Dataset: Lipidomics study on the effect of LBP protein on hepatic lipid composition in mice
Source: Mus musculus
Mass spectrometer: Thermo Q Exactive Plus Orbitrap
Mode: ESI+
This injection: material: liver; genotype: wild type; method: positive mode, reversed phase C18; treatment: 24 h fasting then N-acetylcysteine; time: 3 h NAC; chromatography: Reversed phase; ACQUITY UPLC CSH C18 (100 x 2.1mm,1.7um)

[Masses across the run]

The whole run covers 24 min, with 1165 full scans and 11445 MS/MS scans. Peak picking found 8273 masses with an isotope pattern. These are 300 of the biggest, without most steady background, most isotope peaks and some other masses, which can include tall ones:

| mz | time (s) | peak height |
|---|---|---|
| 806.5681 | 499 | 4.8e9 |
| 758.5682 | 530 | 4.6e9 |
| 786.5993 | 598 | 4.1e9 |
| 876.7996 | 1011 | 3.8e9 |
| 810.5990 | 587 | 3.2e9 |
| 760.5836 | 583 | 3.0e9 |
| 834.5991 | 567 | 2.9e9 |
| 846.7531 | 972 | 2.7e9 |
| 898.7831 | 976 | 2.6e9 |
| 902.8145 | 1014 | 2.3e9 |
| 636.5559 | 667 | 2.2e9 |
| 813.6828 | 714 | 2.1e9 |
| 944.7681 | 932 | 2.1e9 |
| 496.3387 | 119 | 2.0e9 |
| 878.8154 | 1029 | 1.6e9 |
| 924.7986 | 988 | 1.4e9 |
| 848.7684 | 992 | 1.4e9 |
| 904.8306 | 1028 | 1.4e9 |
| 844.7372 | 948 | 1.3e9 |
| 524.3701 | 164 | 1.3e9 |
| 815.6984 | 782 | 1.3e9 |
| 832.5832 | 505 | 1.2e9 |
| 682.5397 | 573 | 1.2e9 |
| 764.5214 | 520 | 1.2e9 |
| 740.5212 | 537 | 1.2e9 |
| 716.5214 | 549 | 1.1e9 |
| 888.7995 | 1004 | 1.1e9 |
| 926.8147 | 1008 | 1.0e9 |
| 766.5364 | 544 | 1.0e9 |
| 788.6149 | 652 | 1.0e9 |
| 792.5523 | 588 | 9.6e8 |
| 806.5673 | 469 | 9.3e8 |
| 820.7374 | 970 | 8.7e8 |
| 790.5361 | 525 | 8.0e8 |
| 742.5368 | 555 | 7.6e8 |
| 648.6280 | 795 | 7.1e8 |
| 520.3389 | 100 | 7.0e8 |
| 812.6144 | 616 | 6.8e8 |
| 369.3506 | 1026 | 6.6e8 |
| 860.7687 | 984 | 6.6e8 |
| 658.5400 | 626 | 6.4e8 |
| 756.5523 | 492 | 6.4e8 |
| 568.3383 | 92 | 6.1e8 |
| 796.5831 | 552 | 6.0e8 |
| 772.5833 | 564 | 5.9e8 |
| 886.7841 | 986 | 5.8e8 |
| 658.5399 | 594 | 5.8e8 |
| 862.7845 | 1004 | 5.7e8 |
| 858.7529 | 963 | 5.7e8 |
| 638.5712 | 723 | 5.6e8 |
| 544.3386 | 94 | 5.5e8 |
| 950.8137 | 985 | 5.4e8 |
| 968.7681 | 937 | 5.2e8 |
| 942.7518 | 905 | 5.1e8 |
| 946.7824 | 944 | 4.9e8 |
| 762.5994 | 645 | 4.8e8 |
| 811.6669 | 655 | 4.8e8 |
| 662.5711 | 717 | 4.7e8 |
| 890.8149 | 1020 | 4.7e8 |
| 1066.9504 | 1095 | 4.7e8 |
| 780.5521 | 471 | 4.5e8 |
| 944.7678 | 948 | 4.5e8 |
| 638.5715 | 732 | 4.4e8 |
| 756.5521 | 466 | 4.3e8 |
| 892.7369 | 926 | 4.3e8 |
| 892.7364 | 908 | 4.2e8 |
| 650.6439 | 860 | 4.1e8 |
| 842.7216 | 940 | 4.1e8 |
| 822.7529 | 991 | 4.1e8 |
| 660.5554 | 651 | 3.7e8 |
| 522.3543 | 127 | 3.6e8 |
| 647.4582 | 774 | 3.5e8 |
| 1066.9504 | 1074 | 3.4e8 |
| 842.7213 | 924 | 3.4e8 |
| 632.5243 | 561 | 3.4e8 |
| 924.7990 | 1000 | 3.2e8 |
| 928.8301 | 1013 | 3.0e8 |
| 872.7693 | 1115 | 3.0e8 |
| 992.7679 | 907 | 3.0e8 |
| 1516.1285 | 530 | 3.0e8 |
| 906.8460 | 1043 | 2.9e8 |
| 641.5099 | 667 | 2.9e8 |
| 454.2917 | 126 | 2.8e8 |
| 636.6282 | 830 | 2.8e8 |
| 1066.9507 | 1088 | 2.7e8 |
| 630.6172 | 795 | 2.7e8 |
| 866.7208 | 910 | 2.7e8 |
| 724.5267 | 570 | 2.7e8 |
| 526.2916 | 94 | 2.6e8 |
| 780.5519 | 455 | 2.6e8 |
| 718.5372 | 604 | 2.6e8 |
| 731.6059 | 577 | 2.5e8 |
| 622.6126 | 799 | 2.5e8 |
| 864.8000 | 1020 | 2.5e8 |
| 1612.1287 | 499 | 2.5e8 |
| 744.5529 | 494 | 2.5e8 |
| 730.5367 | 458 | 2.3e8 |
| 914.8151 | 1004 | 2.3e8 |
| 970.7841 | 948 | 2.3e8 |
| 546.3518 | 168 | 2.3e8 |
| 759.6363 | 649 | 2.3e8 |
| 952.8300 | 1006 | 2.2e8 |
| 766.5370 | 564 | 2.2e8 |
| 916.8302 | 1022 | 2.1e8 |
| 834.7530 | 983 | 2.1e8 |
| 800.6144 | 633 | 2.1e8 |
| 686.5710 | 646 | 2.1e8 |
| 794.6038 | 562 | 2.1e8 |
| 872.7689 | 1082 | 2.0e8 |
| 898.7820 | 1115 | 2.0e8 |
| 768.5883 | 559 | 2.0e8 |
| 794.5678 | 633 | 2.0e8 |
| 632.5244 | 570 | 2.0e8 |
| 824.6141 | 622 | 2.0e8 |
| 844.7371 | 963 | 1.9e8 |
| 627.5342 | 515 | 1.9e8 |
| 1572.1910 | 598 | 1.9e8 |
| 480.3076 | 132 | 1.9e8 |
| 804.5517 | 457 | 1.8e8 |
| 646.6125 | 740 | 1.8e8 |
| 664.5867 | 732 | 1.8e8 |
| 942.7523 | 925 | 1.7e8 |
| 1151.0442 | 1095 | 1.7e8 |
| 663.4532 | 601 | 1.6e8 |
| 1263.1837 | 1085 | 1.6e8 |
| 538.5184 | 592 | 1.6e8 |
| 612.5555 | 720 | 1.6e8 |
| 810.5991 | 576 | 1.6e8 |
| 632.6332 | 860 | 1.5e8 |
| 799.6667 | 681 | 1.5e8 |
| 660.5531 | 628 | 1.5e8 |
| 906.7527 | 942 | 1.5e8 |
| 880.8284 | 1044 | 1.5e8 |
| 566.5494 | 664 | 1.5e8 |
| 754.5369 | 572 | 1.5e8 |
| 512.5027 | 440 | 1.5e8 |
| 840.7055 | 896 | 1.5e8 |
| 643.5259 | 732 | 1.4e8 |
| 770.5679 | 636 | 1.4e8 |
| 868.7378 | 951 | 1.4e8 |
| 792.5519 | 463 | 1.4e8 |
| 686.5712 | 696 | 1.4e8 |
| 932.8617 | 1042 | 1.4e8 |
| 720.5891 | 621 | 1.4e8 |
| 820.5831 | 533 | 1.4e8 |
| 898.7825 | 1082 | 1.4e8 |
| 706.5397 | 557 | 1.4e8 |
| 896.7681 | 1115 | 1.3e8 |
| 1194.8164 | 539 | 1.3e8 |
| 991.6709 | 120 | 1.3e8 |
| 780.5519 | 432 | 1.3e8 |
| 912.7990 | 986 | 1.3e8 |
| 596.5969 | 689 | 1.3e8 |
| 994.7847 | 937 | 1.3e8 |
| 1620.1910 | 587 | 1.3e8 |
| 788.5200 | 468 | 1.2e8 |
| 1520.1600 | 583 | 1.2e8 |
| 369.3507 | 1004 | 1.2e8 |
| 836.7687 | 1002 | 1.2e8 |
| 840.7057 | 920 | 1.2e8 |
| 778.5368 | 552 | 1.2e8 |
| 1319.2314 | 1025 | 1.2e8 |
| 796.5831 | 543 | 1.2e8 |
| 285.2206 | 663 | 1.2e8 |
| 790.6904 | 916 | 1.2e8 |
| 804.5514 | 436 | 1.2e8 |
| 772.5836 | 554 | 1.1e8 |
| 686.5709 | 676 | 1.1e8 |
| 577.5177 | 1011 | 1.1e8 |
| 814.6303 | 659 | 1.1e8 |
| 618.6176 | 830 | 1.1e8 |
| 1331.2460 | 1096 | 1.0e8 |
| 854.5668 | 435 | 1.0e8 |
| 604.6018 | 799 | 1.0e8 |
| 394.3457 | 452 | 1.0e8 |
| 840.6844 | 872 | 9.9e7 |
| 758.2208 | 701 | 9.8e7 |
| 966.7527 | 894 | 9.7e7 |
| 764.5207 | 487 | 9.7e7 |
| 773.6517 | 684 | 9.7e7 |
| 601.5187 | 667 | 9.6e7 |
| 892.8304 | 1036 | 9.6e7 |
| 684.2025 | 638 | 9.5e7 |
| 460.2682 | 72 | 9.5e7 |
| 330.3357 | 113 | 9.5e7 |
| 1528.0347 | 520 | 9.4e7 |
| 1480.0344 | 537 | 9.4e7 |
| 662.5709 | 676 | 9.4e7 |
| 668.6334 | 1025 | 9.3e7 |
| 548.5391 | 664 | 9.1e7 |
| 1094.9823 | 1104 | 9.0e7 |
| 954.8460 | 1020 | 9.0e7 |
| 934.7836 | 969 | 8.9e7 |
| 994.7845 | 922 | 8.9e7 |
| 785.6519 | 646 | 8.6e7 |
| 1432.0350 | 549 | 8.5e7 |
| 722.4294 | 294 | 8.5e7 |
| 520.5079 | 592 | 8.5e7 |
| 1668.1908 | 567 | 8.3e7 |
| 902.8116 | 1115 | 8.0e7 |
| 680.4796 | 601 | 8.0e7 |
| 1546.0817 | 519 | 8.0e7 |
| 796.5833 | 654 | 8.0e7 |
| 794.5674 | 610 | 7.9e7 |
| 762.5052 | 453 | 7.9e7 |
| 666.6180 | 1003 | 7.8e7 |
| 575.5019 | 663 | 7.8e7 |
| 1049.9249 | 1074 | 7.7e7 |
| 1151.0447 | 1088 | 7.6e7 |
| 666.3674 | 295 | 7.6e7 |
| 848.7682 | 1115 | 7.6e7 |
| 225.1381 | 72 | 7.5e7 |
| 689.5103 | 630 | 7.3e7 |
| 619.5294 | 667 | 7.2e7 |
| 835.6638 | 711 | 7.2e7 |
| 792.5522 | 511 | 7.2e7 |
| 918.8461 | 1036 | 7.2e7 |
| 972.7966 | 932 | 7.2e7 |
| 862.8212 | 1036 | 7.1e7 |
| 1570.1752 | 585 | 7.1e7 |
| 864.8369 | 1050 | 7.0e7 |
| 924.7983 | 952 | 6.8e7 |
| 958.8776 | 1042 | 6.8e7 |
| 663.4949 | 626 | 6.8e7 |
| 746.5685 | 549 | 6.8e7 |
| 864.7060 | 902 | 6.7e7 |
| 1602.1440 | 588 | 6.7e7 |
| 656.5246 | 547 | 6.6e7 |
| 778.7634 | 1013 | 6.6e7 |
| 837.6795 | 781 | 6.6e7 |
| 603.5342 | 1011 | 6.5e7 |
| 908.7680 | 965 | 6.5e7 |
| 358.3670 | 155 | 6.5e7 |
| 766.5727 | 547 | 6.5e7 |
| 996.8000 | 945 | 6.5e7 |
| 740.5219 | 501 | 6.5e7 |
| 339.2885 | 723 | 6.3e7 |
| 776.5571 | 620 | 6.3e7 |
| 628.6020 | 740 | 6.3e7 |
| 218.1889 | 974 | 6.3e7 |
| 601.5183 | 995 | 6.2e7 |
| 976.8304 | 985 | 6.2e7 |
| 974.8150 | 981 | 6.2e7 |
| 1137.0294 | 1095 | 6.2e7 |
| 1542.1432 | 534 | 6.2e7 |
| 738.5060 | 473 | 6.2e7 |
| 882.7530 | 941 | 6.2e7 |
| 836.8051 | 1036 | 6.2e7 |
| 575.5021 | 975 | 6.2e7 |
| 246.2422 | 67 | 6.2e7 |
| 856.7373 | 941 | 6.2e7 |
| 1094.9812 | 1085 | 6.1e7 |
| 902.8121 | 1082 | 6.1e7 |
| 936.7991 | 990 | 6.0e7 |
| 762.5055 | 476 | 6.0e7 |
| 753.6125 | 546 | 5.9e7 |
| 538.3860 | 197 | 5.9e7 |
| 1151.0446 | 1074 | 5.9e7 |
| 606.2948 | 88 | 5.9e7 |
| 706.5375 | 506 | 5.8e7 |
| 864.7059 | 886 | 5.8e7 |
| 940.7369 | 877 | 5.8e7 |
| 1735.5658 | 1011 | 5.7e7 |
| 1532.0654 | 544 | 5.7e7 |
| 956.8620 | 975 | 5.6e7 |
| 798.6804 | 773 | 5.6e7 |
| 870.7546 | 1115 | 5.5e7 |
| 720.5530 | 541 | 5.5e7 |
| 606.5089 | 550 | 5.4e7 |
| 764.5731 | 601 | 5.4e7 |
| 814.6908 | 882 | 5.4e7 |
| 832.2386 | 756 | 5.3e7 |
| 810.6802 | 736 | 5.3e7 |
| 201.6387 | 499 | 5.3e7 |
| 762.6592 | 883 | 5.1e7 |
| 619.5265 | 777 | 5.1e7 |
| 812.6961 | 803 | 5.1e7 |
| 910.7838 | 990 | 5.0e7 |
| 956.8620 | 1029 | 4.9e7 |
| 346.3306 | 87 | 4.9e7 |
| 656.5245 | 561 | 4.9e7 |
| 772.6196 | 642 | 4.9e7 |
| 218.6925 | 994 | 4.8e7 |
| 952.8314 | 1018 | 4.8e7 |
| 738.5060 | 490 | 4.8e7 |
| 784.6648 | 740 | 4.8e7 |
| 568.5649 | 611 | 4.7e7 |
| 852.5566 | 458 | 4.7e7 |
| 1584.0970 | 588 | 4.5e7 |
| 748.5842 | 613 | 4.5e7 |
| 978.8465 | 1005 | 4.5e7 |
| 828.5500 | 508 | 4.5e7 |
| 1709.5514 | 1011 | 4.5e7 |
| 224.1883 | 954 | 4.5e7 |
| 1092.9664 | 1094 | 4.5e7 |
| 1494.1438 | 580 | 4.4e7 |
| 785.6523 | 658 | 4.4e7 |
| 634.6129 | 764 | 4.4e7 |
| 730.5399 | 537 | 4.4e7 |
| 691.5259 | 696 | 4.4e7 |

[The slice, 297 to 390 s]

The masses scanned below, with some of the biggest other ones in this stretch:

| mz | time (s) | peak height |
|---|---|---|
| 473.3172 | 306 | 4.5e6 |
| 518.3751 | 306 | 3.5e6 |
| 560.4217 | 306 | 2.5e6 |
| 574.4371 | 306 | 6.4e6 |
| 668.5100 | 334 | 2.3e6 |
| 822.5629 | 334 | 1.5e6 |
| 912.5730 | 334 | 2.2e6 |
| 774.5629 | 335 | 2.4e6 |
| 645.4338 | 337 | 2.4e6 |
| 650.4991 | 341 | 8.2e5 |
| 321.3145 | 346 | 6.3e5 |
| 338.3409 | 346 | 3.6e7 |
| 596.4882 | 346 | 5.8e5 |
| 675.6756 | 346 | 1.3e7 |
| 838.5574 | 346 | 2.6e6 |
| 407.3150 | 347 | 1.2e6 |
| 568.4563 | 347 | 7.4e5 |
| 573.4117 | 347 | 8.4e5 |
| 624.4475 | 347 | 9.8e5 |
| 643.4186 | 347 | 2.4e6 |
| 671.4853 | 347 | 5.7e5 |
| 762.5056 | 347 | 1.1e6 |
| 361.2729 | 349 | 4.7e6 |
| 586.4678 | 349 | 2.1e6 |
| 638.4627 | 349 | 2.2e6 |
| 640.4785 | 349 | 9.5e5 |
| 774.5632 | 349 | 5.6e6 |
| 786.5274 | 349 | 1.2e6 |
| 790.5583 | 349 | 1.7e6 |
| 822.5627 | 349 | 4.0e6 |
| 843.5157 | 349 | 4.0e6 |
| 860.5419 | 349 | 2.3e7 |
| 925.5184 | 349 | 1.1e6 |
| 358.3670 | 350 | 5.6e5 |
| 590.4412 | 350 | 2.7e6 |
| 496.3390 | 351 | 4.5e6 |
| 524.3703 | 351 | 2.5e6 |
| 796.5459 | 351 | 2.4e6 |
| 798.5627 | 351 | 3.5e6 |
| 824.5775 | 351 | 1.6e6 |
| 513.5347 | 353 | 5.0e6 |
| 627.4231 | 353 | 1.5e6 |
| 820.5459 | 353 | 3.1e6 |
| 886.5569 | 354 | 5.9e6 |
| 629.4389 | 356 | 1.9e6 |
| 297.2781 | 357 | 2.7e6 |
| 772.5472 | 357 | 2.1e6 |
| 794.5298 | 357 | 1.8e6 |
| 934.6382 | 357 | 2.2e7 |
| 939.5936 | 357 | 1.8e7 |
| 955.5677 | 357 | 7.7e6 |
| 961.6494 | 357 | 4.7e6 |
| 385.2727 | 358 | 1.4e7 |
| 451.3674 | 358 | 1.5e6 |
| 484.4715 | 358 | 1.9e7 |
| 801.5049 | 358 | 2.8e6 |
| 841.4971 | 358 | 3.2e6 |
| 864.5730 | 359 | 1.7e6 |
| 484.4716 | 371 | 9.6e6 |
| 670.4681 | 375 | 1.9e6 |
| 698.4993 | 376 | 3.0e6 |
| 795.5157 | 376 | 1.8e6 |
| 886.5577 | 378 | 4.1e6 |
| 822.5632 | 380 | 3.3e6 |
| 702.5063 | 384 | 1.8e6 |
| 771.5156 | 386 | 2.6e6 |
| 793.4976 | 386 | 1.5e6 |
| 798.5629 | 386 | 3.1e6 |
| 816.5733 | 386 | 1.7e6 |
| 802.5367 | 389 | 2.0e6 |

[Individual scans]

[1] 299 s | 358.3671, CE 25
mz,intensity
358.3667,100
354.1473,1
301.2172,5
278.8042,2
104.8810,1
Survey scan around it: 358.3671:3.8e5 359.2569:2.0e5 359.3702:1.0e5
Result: Ion formula probably C22H48NO2+.

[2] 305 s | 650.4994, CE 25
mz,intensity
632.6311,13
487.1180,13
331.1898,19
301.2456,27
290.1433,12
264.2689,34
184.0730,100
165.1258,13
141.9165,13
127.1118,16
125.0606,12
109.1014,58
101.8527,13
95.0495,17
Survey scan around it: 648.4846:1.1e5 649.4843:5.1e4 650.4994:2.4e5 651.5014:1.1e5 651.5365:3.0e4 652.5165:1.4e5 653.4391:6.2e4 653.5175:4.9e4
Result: Small ions: 125.0606 C7H9O2+, 109.1014 C8H13+, 95.0495 C6H7O+.

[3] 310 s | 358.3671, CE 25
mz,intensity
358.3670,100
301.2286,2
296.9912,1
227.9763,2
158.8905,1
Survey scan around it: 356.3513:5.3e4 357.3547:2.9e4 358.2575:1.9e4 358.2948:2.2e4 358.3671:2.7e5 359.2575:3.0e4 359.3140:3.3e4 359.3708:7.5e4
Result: Ion formula probably C22H48NO2+.

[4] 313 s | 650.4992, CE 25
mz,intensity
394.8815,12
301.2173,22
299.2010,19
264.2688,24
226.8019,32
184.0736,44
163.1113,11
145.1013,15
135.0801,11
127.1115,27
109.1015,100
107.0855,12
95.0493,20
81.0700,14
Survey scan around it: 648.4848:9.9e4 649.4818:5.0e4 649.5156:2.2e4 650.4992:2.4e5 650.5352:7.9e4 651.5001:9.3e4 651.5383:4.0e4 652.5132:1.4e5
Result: Small ions: 145.1013 C11H13+, 109.1015 C8H13+, 107.0855 C8H11+, 95.0493 C6H7O+, 81.0700 C6H9+.

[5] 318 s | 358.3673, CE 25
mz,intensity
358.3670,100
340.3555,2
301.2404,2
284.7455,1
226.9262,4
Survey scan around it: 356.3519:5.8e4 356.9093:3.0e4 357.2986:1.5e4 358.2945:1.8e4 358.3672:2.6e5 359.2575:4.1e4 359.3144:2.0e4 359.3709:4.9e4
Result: Ion formula probably C22H48NO2+.

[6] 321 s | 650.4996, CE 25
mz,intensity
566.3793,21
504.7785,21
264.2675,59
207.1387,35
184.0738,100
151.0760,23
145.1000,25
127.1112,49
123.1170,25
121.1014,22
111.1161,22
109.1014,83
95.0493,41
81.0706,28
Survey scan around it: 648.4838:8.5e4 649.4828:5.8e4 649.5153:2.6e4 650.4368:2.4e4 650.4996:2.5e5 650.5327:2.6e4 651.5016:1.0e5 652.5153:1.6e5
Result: Small ions: 151.0760 C9H11O2+, 123.1170 C9H15+, 121.1014 C9H13+, 109.1014 C8H13+, 95.0493 C6H7O+, 81.0706 C6H9+.

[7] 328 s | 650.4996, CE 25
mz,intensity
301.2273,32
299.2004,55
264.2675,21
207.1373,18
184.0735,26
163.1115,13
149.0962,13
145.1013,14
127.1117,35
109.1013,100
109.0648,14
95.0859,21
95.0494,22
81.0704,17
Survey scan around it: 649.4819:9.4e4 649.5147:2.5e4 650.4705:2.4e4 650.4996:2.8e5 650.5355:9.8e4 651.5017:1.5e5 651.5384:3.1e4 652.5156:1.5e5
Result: Small ions: 145.1013 C11H13+, 109.1013 C8H13+, 95.0859 C7H11+, 95.0494 C6H7O+, 81.0704 C6H9+.

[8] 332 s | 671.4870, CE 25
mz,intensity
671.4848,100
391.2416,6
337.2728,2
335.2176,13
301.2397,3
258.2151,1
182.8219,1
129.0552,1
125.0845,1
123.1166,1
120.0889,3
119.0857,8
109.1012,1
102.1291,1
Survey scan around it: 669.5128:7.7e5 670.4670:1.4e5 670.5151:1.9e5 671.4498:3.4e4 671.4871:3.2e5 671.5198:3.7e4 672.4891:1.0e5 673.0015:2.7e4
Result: Small ions: 129.0552 C6H9O3+, 123.1166 C9H15+, 119.0857 C9H11+, 109.1012 C8H13+.

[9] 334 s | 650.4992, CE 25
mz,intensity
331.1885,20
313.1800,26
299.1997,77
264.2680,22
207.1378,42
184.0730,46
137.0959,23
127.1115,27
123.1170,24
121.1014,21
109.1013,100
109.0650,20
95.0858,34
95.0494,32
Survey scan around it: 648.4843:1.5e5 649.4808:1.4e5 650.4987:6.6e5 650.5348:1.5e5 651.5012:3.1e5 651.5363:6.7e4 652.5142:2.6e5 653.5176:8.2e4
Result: Small ions: 123.1170 C9H15+, 121.1014 C9H13+, 109.1013 C8H13+, 109.0650 C7H9O+, 95.0858 C7H11+, 95.0494 C6H7O+.

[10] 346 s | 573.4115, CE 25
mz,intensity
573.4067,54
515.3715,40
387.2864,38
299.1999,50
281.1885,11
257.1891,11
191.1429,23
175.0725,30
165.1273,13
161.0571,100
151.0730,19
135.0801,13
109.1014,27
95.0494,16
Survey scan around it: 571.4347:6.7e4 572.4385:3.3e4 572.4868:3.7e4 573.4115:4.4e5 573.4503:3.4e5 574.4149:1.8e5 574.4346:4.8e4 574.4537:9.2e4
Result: Small ions: 109.1014 C8H13+, 95.0494 C6H7O+.

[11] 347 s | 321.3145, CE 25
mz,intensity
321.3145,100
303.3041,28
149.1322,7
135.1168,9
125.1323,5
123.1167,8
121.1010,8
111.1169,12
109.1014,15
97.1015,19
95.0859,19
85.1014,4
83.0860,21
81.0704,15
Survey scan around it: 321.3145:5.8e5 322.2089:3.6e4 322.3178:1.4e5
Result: Composition C22H41O+; not identified further. (p = 1.00).
Peaks: 81.0704 C6H9+ | 83.0860 C6H11+ | 85.1014 C6H13+ | 95.0859 C7H11+ | 97.1015 C7H13+ | 109.1014 C8H13+ | 111.1169 C8H15+ | 121.1010 C9H13+ | 123.1167 C9H15+ | 125.1323 C9H17+ | 135.1168 C10H15+ | 149.1322 C11H17+ | 303.3041 C22H39+ (loss of H2O) | 321.3145 C22H41O+ precursor

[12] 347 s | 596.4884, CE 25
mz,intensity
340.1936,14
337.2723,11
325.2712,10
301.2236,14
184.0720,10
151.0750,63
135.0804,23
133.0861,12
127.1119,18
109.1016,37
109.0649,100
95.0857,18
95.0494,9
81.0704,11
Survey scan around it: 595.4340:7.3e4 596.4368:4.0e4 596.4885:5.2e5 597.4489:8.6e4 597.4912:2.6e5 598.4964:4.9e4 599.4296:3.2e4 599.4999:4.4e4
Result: Small ions: 133.0861 C6H13O3+, 127.1119 C8H15O+, 109.1016 C8H13+, 109.0649 C7H9O+, 95.0857 C7H11+, 95.0494 C6H7O+, 81.0704 C6H9+.

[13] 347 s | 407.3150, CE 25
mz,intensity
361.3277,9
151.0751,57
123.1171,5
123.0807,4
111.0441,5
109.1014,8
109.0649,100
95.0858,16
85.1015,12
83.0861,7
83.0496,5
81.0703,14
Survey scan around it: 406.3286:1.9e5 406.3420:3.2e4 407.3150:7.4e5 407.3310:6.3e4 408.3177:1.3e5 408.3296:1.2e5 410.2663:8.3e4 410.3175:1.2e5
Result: Composition C25H43O4+; not identified further. (p = 0.92).
Peaks: 81.0703 C6H9+ | 83.0496 C5H7O+ | 83.0861 C6H11+ | 85.1015 C6H13+ | 95.0858 C7H11+ | 109.0649 C7H9O+ | 109.1014 C8H13+ | 111.0441 C6H7O2+ | 123.0807 C8H11O+ | 123.1171 C9H15+ | 151.0751 C9H11O2+

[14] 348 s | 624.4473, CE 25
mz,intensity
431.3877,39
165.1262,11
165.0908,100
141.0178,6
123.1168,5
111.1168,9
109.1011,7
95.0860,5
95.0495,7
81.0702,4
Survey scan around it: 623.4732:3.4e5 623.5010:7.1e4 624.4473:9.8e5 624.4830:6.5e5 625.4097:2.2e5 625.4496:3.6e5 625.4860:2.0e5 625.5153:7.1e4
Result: C35H62NO8+; most likely C35H58O8 as [M+NH4]+. No structure assigned. (p = 0.94). Class: Prenol lipids.
Structure candidates for C35H58O8 [M+NH4]+, most likely first: Cc1c(C)c2c(c(C)c1OC1OC(C(=O)O)C(O)C(O)C1O)CCC(C)(CCCC(C)CCCC(C)CCCC(C)C)O2 (in silico), p=0.21 | other, p=0.79
Peaks: 81.0702 C6H9+ | 95.0495 C6H7O+ | 95.0860 C7H11+ | 109.1011 C8H13+ | 111.1168 C8H15+ | 123.1168 C9H15+ | 141.0178 C6H5O4+ | 165.0908 C10H13O2+ | 431.3877 C29H51O2+

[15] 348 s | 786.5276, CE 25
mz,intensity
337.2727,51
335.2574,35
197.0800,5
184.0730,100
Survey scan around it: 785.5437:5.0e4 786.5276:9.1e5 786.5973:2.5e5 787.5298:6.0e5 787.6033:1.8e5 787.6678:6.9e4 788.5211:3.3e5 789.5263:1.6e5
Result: [M+H]+ of PS 36:3, C42H76NO10P. (p = 0.96).
Peaks: 184.0730 C5H15NO4P+ | 335.2574 C21H35O3+

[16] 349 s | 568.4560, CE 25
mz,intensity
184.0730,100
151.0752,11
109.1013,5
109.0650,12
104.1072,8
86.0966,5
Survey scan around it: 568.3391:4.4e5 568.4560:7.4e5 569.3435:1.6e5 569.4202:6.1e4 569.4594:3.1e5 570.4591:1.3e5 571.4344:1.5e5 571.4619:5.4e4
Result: Small ions: 109.0650 C7H9O+, 104.1072 C5H14NO+.

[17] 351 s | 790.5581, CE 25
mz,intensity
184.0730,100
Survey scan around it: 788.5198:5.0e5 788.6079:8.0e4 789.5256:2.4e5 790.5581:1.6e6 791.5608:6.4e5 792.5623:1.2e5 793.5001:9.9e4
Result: C42H81NO10P+; most likely C42H80NO10P as [M+H]+. No structure assigned. (p = 0.93).
Peaks: 184.0730 C5H15NO4P+

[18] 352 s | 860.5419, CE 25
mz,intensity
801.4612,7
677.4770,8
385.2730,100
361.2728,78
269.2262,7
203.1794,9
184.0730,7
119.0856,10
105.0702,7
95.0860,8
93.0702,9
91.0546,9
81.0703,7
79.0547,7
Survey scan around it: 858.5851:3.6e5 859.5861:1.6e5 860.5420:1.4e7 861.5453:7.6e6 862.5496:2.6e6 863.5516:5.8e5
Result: Composition C48H79NO10P+; not identified further. (p = 0.98).
Peaks: 79.0547 C6H7+ | 81.0703 C6H9+ | 91.0546 C7H7+ | 93.0702 C7H9+ | 95.0860 C7H11+ | 105.0702 C8H9+ | 119.0856 C9H11+ | 184.0730 C5H15NO4P+ | 203.1794 C15H23+ | 269.2262 C20H29+

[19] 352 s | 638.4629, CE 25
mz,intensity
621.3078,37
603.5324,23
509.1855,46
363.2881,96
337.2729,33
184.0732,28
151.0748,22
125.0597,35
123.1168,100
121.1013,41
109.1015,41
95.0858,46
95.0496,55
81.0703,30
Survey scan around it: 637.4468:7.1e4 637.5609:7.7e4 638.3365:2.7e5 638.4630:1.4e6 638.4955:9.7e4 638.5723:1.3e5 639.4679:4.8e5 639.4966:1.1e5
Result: Small ions: 123.1168 C9H15+, 121.1013 C9H13+, 109.1015 C8H13+, 95.0858 C7H11+, 95.0496 C6H7O+, 81.0703 C6H9+.

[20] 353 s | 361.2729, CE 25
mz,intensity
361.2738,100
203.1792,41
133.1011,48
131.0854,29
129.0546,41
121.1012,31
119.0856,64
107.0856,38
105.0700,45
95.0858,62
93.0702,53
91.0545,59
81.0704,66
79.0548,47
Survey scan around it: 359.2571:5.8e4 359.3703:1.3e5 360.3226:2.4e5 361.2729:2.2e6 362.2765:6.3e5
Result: Composition C23H37O3+; not identified further. (p = 1.00).
Peaks: 79.0548 C6H7+ | 81.0704 C6H9+ | 91.0545 C7H7+ | 93.0702 C7H9+ | 95.0858 C7H11+ | 105.0700 C8H9+ | 107.0856 C8H11+ | 119.0856 C9H11+ | 121.1012 C9H13+ | 129.0546 C6H9O3+ | 131.0854 C10H11+ | 133.1011 C10H13+ | 203.1792 C15H23+ | 361.2738 C23H37O3+ precursor

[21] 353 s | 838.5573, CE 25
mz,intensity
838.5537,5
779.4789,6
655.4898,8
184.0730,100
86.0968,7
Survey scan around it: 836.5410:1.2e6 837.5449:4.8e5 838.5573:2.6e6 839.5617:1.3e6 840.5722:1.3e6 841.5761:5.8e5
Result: Composition C46H81NO10P+; not identified further. (p = 0.97).
Peaks: 86.0968 C5H12N+ | 184.0730 C5H15NO4P+ | 838.5537 C46H81NO10P+ precursor

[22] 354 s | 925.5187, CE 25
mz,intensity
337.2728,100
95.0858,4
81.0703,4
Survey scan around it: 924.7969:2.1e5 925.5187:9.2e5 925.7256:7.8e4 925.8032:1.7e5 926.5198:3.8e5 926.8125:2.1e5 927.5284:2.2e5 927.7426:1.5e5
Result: Composition C45H83O15P2+; not identified further.

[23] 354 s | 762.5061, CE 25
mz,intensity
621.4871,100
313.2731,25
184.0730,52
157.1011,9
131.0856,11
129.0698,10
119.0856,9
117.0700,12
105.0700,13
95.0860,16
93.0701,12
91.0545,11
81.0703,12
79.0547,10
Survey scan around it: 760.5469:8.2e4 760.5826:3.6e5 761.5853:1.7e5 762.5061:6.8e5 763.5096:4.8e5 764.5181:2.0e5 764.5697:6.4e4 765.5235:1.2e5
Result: Composition C43H73NO8P+; not identified further. (p = 0.96).
Peaks: 79.0547 C6H7+ | 81.0703 C6H9+ | 91.0545 C7H7+ | 93.0701 C7H9+ | 95.0860 C7H11+ | 105.0700 C8H9+ | 117.0700 C9H9+ | 119.0856 C9H11+ | 129.0698 C10H9+ | 131.0856 C10H11+ | 157.1011 C12H13+ | 184.0730 C5H15NO4P+ | 313.2731 C19H37O3+

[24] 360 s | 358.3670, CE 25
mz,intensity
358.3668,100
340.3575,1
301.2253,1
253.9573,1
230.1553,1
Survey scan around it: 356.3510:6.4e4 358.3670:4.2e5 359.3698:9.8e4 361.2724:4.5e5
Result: Ion formula probably C22H48NO2+.

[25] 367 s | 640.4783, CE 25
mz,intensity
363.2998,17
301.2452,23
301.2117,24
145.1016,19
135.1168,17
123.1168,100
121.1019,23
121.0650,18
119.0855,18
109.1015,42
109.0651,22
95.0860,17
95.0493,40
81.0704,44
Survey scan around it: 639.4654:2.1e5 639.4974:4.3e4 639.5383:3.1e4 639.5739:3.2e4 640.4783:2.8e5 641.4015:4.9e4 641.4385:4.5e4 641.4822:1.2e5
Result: C36H66NO8+; most likely C36H62O8 as [M+NH4]+. No structure assigned. (p = 0.79).
Peaks: 81.0704 C6H9+ | 95.0493 C6H7O+ | 95.0860 C7H11+ | 109.0651 C7H9O+ | 109.1015 C8H13+ | 119.0855 C9H11+ | 121.0650 C8H9O+ | 121.1019 C9H13+ | 123.1168 C9H15+ | 135.1168 C10H15+ | 145.1016 C11H13+

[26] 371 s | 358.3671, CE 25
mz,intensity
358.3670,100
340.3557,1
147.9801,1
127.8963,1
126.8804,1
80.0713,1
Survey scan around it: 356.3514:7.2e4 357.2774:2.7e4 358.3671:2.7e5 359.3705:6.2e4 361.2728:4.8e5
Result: Ion formula probably C22H48NO2+.

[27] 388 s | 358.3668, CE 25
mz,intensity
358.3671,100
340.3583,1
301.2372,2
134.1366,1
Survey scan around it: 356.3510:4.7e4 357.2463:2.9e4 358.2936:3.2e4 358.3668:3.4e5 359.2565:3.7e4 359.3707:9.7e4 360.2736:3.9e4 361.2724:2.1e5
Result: Ion formula probably C22H48NO2+.

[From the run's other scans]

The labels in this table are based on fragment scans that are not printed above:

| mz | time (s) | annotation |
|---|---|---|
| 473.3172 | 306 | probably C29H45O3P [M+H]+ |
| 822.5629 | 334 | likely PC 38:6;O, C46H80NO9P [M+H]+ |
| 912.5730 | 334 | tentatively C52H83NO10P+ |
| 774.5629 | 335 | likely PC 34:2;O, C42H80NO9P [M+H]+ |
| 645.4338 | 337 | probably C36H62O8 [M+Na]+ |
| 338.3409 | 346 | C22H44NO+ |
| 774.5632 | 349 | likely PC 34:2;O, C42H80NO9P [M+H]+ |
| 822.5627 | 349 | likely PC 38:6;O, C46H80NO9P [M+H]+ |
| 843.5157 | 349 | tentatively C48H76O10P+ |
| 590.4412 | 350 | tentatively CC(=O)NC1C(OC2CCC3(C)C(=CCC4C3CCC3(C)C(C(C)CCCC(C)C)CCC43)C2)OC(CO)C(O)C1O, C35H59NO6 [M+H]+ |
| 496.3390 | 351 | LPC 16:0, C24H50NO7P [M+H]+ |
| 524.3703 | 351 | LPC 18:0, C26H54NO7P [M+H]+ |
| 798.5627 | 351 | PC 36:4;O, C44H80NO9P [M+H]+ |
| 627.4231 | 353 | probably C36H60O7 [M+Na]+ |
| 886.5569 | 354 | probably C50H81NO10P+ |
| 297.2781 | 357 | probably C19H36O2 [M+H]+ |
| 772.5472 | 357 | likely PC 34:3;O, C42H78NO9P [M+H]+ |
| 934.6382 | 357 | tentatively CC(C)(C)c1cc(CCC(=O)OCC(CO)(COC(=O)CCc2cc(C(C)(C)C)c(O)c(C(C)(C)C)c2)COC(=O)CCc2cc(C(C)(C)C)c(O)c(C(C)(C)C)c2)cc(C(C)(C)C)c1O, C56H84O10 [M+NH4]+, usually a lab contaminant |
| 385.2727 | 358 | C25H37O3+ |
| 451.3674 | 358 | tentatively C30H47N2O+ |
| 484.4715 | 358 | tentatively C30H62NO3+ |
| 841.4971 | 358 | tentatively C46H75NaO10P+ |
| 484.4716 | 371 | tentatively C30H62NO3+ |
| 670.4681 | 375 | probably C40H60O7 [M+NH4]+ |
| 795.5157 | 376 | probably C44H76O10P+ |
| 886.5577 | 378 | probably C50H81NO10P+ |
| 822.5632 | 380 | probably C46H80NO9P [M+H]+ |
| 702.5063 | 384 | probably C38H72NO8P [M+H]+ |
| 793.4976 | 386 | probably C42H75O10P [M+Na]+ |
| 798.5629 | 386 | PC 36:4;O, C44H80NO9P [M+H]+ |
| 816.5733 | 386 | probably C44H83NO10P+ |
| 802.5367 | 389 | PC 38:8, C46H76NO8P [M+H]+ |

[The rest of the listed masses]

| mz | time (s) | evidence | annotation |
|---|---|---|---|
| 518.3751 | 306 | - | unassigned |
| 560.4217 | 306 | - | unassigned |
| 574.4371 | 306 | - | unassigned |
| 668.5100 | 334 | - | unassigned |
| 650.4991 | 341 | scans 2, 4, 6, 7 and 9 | unassigned |
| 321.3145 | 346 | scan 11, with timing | probably [M+H-NH3]+ of the molecule that gives 338.3409 (C22H43NO) |
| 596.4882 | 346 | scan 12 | unassigned |
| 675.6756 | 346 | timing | probably [2M+H]+ of the molecule that gives 338.3409 (C22H43NO) |
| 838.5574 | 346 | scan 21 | C46H81NO10P+ |
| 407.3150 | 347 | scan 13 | C25H43O4+ |
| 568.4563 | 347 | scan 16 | unassigned |
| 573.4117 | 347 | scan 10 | unassigned |
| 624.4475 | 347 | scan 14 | probably C35H58O8 [M+NH4]+ |
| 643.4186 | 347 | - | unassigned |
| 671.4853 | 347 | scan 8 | unassigned |
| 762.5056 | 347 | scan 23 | C43H73NO8P+ |
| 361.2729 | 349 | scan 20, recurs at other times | C23H37O3+ (perhaps background, or a peak's tail) |
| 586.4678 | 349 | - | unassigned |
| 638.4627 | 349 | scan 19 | unassigned |
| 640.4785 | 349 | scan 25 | probably C36H62O8 [M+NH4]+ |
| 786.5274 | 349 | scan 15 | PS 36:3, C42H76NO10P [M+H]+ |
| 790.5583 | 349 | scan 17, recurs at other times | probably C42H80NO10P [M+H]+ (perhaps background, or a peak's tail) |
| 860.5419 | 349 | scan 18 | C48H79NO10P+ |
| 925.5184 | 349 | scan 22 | probably C45H83O15P2+ |
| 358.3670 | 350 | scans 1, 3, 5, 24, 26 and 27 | tentatively C22H48NO2+ |
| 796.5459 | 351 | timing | probably [M+Na]+ of the molecule that gives 774.5632 (likely PC 34:2;O) |
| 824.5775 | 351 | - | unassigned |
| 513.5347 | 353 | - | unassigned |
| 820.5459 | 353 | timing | probably [M+Na]+ of the molecule that gives 798.5627 (PC 36:4;O) |
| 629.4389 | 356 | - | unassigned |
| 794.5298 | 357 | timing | probably [M+Na]+ of the molecule that gives 772.5472 (likely PC 34:3;O) |
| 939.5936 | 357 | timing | probably [M+Na]+ of the molecule that gives 934.6382 (C56H84O10), usually a lab contaminant |
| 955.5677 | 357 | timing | probably [M+K]+ of the molecule that gives 934.6382 (C56H84O10), usually a lab contaminant |
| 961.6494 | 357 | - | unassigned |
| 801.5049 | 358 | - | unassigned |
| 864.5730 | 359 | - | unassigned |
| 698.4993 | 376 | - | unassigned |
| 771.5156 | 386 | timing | probably [M+H]+ of the molecule that gives 793.4976 (C42H75O10P) |

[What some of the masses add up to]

- At 346 s, 3 masses probably come from one molecule, C22H43NO: 338.3409 [M+H]+, 675.6756 [2M+H]+ and 321.3145 [M+H-NH3]+.
- At 349 s, 2 masses probably come from one molecule, likely PC 34:2;O (C42H80NO9P): 774.5632 [M+H]+ and 796.5459 [M+Na]+.
- At 351 s, 2 masses probably come from one molecule, PC 36:4;O (C44H80NO9P): 798.5627 [M+H]+ and 820.5459 [M+Na]+.
- At 357 s, 2 masses probably come from one molecule, likely PC 34:3;O (C42H78NO9P): 772.5472 [M+H]+ and 794.5298 [M+Na]+.
- At 357 s, 3 masses probably come from one molecule, tentatively CC(C)(C)c1cc(CCC(=O)OCC(CO)(COC(=O)CCc2cc(C(C)(C)C)c(O)c(C(C)(C)C)c2)COC(=O)CCc2cc(C(C)(C)C)c(O)c(C(C)(C)C)c2)cc(C(C)(C)C)c1O (C56H84O10), usually a lab contaminant: 934.6382 [M+NH4]+, 939.5936 [M+Na]+ and 955.5677 [M+K]+.
- At 386 s, 2 masses probably come from one molecule, C42H75O10P: 793.4976 [M+Na]+ and 771.5156 [M+H]+.